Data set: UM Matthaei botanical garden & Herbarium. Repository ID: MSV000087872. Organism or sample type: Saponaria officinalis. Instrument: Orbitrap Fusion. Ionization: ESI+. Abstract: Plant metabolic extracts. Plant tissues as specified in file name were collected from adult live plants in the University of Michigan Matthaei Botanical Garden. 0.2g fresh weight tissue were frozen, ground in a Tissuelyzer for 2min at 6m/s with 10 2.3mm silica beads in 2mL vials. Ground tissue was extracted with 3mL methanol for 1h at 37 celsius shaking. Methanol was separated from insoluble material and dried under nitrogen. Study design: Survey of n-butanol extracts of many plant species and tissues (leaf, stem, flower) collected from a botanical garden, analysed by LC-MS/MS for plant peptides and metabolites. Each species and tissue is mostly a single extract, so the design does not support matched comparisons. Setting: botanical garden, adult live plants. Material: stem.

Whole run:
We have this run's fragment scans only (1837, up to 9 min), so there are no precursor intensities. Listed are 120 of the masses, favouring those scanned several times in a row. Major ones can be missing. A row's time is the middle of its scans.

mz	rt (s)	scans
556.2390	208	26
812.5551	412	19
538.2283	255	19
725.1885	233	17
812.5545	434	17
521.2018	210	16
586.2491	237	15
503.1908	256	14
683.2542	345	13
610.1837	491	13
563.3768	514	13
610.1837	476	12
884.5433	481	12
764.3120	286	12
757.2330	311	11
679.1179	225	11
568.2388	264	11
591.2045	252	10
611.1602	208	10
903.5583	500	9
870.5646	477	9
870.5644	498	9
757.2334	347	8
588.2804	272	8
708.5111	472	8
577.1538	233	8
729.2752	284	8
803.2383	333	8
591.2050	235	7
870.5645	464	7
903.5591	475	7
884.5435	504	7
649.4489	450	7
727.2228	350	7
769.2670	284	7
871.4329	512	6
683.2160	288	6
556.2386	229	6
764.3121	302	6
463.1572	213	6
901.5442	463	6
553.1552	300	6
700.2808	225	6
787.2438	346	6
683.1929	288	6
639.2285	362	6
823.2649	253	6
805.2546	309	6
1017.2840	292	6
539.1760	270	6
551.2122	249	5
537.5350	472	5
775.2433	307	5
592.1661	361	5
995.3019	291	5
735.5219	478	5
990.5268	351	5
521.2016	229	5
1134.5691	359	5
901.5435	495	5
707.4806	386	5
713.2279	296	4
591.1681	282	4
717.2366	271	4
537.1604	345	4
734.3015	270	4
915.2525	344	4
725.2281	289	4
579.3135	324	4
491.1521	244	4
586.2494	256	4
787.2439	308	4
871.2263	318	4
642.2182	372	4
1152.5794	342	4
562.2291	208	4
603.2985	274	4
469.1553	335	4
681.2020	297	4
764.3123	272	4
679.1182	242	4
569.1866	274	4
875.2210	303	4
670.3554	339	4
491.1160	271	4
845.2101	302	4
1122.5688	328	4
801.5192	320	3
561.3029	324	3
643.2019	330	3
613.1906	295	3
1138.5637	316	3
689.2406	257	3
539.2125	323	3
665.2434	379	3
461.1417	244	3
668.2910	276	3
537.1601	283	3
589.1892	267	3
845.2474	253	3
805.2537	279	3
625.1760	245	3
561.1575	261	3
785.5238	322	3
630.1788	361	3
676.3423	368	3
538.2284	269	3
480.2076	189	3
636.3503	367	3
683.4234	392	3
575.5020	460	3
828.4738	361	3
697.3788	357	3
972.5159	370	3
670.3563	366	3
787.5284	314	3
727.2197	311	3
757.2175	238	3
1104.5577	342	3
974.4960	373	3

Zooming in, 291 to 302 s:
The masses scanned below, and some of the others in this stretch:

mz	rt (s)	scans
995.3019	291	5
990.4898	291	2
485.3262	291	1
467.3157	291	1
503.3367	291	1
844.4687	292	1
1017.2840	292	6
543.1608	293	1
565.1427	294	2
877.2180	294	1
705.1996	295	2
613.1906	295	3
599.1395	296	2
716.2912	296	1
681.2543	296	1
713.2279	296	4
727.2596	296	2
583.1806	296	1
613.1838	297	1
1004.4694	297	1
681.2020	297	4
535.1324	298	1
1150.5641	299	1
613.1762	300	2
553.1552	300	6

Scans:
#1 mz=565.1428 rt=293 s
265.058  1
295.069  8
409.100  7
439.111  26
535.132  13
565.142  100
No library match. Formula candidates: C21H30N2O14P+, score 0.18; C26H26N2NaO11+, score 0.09. Mass differences fit CH2O to 535.132.

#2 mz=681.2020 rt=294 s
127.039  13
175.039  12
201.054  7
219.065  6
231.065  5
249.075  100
Ion formula C31H37O17+; adduct and structure open. This scan alone may not settle the call. (p = 0.94).
Peaks: 175.039 C10H7O3+; 201.054 C12H9O3+; 219.065 C12H11O4+; 231.065 C13H11O4+; 249.075 C13H13O5+

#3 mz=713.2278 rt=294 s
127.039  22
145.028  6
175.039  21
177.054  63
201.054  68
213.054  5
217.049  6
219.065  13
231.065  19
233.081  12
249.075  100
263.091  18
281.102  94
Best ion formula, uncertain: C32H41O18+. Another ion of the same compound would help confirm this. (p = 0.64).
Peaks: 145.028 C9H5O2+; 175.039 C10H7O3+; 177.054 C10H9O3+; 201.054 C12H9O3+; 213.054 C13H9O3+; 217.049 C12H9O4+; 219.065 C12H11O4+; 231.065 C13H11O4+; 233.081 C13H13O4+; 249.075 C13H13O5+; 263.091 C14H15O5+; 281.102 C14H17O6+

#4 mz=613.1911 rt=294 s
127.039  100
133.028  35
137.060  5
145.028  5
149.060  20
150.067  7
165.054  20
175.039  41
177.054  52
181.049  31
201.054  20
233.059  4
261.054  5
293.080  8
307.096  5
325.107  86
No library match. Formula candidates: C31H33O13+, score 0.79. The first would be C31H32O13 as [M+H]+. Under C31H33O13+: fragment formulas: 325.107 C19H17O5+, 307.096 C19H15O4+, 293.080 C18H13O4+, 261.054 C17H9O3+, 233.059 C16H9O2+, 201.054 C12H9O3+, 181.049 C9H9O4+, 177.054 C10H9O3+, 175.039 C10H7O3+, 165.054 C9H9O3+, 149.060 C9H9O2+, 145.028 C9H5O2+, 137.060 C8H9O2+, 133.028 C8H5O2+.

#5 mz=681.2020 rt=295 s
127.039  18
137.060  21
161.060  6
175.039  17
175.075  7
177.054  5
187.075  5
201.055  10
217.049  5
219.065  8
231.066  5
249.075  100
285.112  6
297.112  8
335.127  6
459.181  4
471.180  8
Likely formula C31H36O17 ([M+H]+, ion C31H37O17+). This scan alone may not settle the call. (p = 0.89).
Peaks: 137.060 C8H9O2+; 161.060 C10H9O2+; 175.039 C10H7O3+; 175.075 C11H11O2+; 177.054 C10H9O3+; 187.075 C12H11O2+; 201.055 C12H9O3+; 217.049 C12H9O4+; 219.065 C12H11O4+; 231.066 C13H11O4+; 249.075 C13H13O5+; 285.112 C17H17O4+; 297.112 C18H17O4+; 335.127 C21H19O4+; 459.181 C28H27O6+; 471.180 C29H27O6+

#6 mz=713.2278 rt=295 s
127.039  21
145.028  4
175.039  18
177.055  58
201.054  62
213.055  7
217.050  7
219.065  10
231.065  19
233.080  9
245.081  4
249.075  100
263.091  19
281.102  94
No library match. Formula candidates: C32H41O18+, score 0.84. The first would be C32H40O18 as [M+H]+. Under C32H41O18+: assigned product ions: 281.102 C14H17O6+, 263.091 C14H15O5+, 249.075 C13H13O5+, 245.081 C14H13O4+, 231.065 C13H11O4+, 219.065 C12H11O4+, 217.050 C12H9O4+, 213.055 C13H9O3+, 201.054 C12H9O3+, 177.055 C10H9O3+, 175.039 C10H7O3+, 145.028 C9H5O2+.

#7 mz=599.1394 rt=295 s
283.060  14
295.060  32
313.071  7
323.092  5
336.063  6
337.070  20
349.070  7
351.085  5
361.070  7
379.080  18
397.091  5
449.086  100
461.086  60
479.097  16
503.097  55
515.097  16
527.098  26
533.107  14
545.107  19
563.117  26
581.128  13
Likely formula C29H26O14 ([M+H]+, ion C29H27O14+). (p = 0.95).
Peaks: 283.060 C16H11O5+; 295.060 C17H11O5+; 313.071 C17H13O6+; 323.092 C19H15O5+; 337.070 C19H13O6+; 349.070 C20H13O6+; 361.070 C21H13O6+; 379.080 C21H15O7+; 397.091 C21H17O8+; 449.086 C24H17O9+; 461.086 C25H17O9+; 479.097 C25H19O10+; 503.097 C27H19O10+; 515.097 C28H19O10+; 527.098 C29H19O10+; 533.107 C28H21O11+; 545.107 C29H21O11+; 563.117 C29H23O12+; 581.128 C29H25O13+

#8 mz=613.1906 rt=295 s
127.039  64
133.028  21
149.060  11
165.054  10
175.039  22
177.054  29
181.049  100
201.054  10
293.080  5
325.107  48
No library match. Formula candidates: C31H33O13+, score 0.70. The first would be C31H32O13 as [M+H]+. Under C31H33O13+: assigned product ions: 325.107 C19H17O5+, 293.080 C18H13O4+, 201.054 C12H9O3+, 181.049 C9H9O4+, 177.054 C10H9O3+, 175.039 C10H7O3+, 165.054 C9H9O3+, 149.060 C9H9O2+, 133.028 C8H5O2+.

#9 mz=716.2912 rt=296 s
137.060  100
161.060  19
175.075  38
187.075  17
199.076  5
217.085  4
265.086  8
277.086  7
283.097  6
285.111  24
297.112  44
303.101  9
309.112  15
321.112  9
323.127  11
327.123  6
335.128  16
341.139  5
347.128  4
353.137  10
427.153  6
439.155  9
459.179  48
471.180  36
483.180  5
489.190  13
Likely formula C36H42O14 ([M+NH4]+, ion C36H46NO14+). (p = 0.93).
Peaks: 137.060 C8H9O2+; 161.060 C10H9O2+; 175.075 C11H11O2+; 187.075 C12H11O2+; 199.076 C13H11O2+; 217.085 C13H13O3+; 265.086 C17H13O3+; 277.086 C18H13O3+; 283.097 C17H15O4+; 285.111 C17H17O4+; 297.112 C18H17O4+; 303.101 C20H15O3+; 309.112 C19H17O4+; 321.112 C20H17O4+; 327.123 C19H19O5+; 335.128 C21H19O4+; 341.139 C20H21O5+; 347.128 C22H19O4+; 459.179 C28H27O6+; 489.190 C29H29O7+

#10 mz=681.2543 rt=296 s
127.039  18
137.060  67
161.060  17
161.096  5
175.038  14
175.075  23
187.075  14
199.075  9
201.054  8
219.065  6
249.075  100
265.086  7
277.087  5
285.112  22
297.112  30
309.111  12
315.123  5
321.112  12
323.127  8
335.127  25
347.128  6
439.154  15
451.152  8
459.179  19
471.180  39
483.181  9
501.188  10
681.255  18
Appears at about the same time as scan 9, and together they fit one molecule, C36H42O14, as [M+NH4]+ there and [M+H-H2O]+ here. So this ion is probably C36H41O13+.
Peaks: 137.060 C8H9O2+; 161.060 C10H9O2+; 161.096 C11H13O+; 175.038 C10H7O3+; 175.075 C11H11O2+; 187.075 C12H11O2+; 199.075 C13H11O2+; 201.054 C12H9O3+; 219.065 C12H11O4+; 249.075 C13H13O5+; 265.086 C17H13O3+; 277.087 C18H13O3+; 285.112 C17H17O4+; 297.112 C18H17O4+; 309.111 C19H17O4+; 315.123 C18H19O5+; 321.112 C20H17O4+; 323.127 C20H19O4+; 335.127 C21H19O4+; 347.128 C22H19O4+; 439.154 C28H23O5+; 459.179 C28H27O6+; 471.180 C29H27O6+; 483.181 C30H27O6+; 681.255 C36H41O13+ precursor

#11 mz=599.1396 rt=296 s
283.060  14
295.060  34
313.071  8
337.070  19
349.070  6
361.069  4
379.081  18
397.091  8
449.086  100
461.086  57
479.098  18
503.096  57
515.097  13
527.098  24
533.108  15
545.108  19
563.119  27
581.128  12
Likely formula C29H26O14 ([M+H]+, ion C29H27O14+). (p = 0.95).
Peaks: 283.060 C16H11O5+; 295.060 C17H11O5+; 313.071 C17H13O6+; 337.070 C19H13O6+; 349.070 C20H13O6+; 379.081 C21H15O7+; 397.091 C21H17O8+; 449.086 C24H17O9+; 461.086 C25H17O9+; 479.098 C25H19O10+; 503.096 C27H19O10+; 515.097 C28H19O10+; 527.098 C29H19O10+; 533.108 C28H21O11+; 545.108 C29H21O11+; 563.119 C29H23O12+; 581.128 C29H25O13+

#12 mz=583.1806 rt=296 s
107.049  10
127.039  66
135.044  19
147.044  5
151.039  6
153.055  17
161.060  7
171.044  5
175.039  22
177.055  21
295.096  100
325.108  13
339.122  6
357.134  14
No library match. Formula candidates: C30H31O12+, score 0.79. The first would be C30H30O12 as [M+H]+. Under C30H31O12+: peaks explained: 339.122 C20H19O5+, 325.108 C19H17O5+, 295.096 C18H15O4+, 177.055 C10H9O3+, 175.039 C10H7O3+, 171.044 C11H7O2+, 161.060 C10H9O2+, 153.055 C8H9O3+, 151.039 C8H7O3+, 147.044 C9H7O2+, 135.044 C8H7O2+, 107.049 C7H7O+.

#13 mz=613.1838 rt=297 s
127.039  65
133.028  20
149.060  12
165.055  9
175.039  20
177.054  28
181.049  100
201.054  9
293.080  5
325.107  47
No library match. Formula candidates: C19H38N2O18P+, score 0.18.

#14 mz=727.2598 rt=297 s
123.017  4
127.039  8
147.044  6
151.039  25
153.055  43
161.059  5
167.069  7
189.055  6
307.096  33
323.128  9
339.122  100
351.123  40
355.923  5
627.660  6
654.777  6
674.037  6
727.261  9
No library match. No formula scored well. Fragments with one fitting formula: 153.055 C8H9O3+.

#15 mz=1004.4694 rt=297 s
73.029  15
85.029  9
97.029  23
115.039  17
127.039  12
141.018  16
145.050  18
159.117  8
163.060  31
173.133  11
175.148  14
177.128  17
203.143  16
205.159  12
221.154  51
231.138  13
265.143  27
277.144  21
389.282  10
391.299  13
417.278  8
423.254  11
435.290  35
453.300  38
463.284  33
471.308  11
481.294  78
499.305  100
Best ion formula, uncertain: C47H74NO22+. (p = 0.82).
Peaks: 73.029 C3H5O2+; 85.029 C4H5O2+; 97.029 C5H5O2+; 115.039 C5H7O3+; 141.018 C6H5O4+; 145.050 C6H9O4+; 159.117 C12H15+; 163.060 C6H11O5+; 173.133 C13H17+; 175.148 C13H19+; 177.128 C12H17O+; 203.143 C14H19O+; 205.159 C14H21O+; 221.154 C14H21O2+; 231.138 C15H19O2+; 265.143 C15H21O4+; 277.144 C16H21O4+; 391.299 C28H39O+; 417.278 C29H37O2+; 423.254 C27H35O4+; 435.290 C29H39O3+; 453.300 C29H41O4+; 463.284 C30H39O4+; 481.294 C30H41O5+; 499.305 C30H43O6+

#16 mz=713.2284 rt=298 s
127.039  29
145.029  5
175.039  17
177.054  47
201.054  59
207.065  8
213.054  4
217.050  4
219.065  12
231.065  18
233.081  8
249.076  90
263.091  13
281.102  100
C32H41O18+ fits the precursor's mass; [M+H]+ of C32H40O18. Structure not assigned.
Peaks: 145.029 C9H5O2+; 175.039 C10H7O3+; 177.054 C10H9O3+; 201.054 C12H9O3+; 207.065 C11H11O4+; 213.054 C13H9O3+; 217.050 C12H9O4+; 219.065 C12H11O4+; 231.065 C13H11O4+; 233.081 C13H13O4+; 249.076 C13H13O5+; 263.091 C14H15O5+; 281.102 C14H17O6+

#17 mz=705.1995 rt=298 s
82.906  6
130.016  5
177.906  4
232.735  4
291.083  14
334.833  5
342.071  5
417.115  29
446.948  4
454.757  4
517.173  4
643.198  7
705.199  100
Best ion formula, uncertain: C31H38NaO17+. (p = 0.79).
Peaks: 291.083 C13H16NaO6+; 342.071 C16H15NaO7+•; 417.115 C19H22NaO9+; 643.198 C30H36NaO14+; 705.199 C31H38NaO17+ precursor

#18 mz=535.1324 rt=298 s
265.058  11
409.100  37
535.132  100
Best ion formula, uncertain: C22H28KN2O11+. Another ion of the same compound would help confirm this. (p = 0.70).
Peaks: 265.058 C10H14KN2O4+; 409.100 C16H22KN2O8+; 535.132 C22H28KN2O11+ precursor

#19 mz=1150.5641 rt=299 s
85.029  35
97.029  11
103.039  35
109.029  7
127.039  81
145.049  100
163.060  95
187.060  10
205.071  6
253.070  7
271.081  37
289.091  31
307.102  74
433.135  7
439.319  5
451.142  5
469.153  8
[M+NH4]+ of C54H84O25; a weak lead is CC1(C)CCC2(C(=O)OC3OC(COC4OC(COC(=O)CC(C)(O)CC(=O)O)C(O)C(O)C4O)C(O)C(OC4OC(CO)C(O)C(O)C4O)C3O)C(O)CC3(C)C(=CCC4C5(C)CCC(O)C(C)(C(=O)O)C5CCC43C)C2C1 or something close to it. (p = 0.50).
Peaks: 85.029 C4H5O2+; 97.029 C5H5O2+; 103.039 C4H7O3+; 109.029 C6H5O2+; 145.049 C6H9O4+; 163.060 C6H11O5+; 187.060 C8H11O5+; 205.071 C8H13O6+; 253.070 C12H13O6+; 271.081 C12H15O7+; 289.091 C12H17O8+; 307.102 C12H19O9+; 433.135 C18H25O12+

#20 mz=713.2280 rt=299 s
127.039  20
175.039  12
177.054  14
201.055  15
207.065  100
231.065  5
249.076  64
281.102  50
Best ion formula, uncertain: C32H41O18+. Another ion of the same compound would help confirm this. (p = 0.54).
Peaks: 175.039 C10H7O3+; 177.054 C10H9O3+; 201.055 C12H9O3+; 207.065 C11H11O4+; 231.065 C13H11O4+; 249.076 C13H13O5+; 281.102 C14H17O6+

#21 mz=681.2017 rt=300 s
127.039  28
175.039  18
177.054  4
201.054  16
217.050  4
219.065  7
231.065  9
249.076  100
Best ion formula, uncertain: C29H38NaO17+. Another ion of the same compound would help confirm this. (p = 0.57).
Peaks: 175.039 C10H7O3+; 177.054 C10H9O3+; 201.054 C12H9O3+; 217.050 C12H9O4+; 219.065 C12H11O4+; 231.065 C13H11O4+; 249.076 C13H13O5+

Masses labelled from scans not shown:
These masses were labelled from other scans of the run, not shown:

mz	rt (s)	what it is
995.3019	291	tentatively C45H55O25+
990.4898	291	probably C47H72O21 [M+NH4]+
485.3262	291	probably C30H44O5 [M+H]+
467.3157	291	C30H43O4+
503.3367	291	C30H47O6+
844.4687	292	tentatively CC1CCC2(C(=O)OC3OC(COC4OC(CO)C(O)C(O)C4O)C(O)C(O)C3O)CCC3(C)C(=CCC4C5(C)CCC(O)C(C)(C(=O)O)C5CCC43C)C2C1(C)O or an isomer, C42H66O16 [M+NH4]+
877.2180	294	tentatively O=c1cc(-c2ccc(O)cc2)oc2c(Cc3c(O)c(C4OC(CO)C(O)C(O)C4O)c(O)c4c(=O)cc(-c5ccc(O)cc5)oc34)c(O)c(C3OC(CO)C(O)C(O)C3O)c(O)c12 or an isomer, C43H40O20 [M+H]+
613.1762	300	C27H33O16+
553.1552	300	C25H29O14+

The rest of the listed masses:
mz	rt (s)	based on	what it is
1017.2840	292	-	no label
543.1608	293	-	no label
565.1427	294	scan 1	no label
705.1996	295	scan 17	tentatively C31H38NaO17+
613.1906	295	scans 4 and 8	no label
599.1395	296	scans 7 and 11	probably C29H26O14 [M+H]+
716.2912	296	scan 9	probably C36H42O14 [M+NH4]+
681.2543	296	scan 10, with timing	probably [M+H-H2O]+ of the molecule that gives 716.2912 (C36H42O14)
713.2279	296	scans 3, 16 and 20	probably C32H40O18 [M+H]+
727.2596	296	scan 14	no label
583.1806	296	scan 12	no label
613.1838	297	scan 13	no label
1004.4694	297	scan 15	tentatively C47H74NO22+
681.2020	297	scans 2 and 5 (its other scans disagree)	probably C31H36O17 [M+H]+
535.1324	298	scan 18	tentatively C22H28KN2O11+
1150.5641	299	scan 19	tentatively CC1(C)CCC2(C(=O)OC3OC(COC4OC(COC(=O)CC(C)(O)CC(=O)O)C(O)C(O)C4O)C(O)C(OC4OC(CO)C(O)C(O)C4O)C3O)C(O)CC3(C)C(=CCC4C5(C)CCC(O)C(C)(C(=O)O)C5CCC43C)C2C1 or an isomer, C54H84O25 [M+NH4]+

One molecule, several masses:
- At 296 s, 2 masses probably come from one molecule, C36H42O14: 716.2912 [M+NH4]+ and 681.2543 [M+H-H2O]+.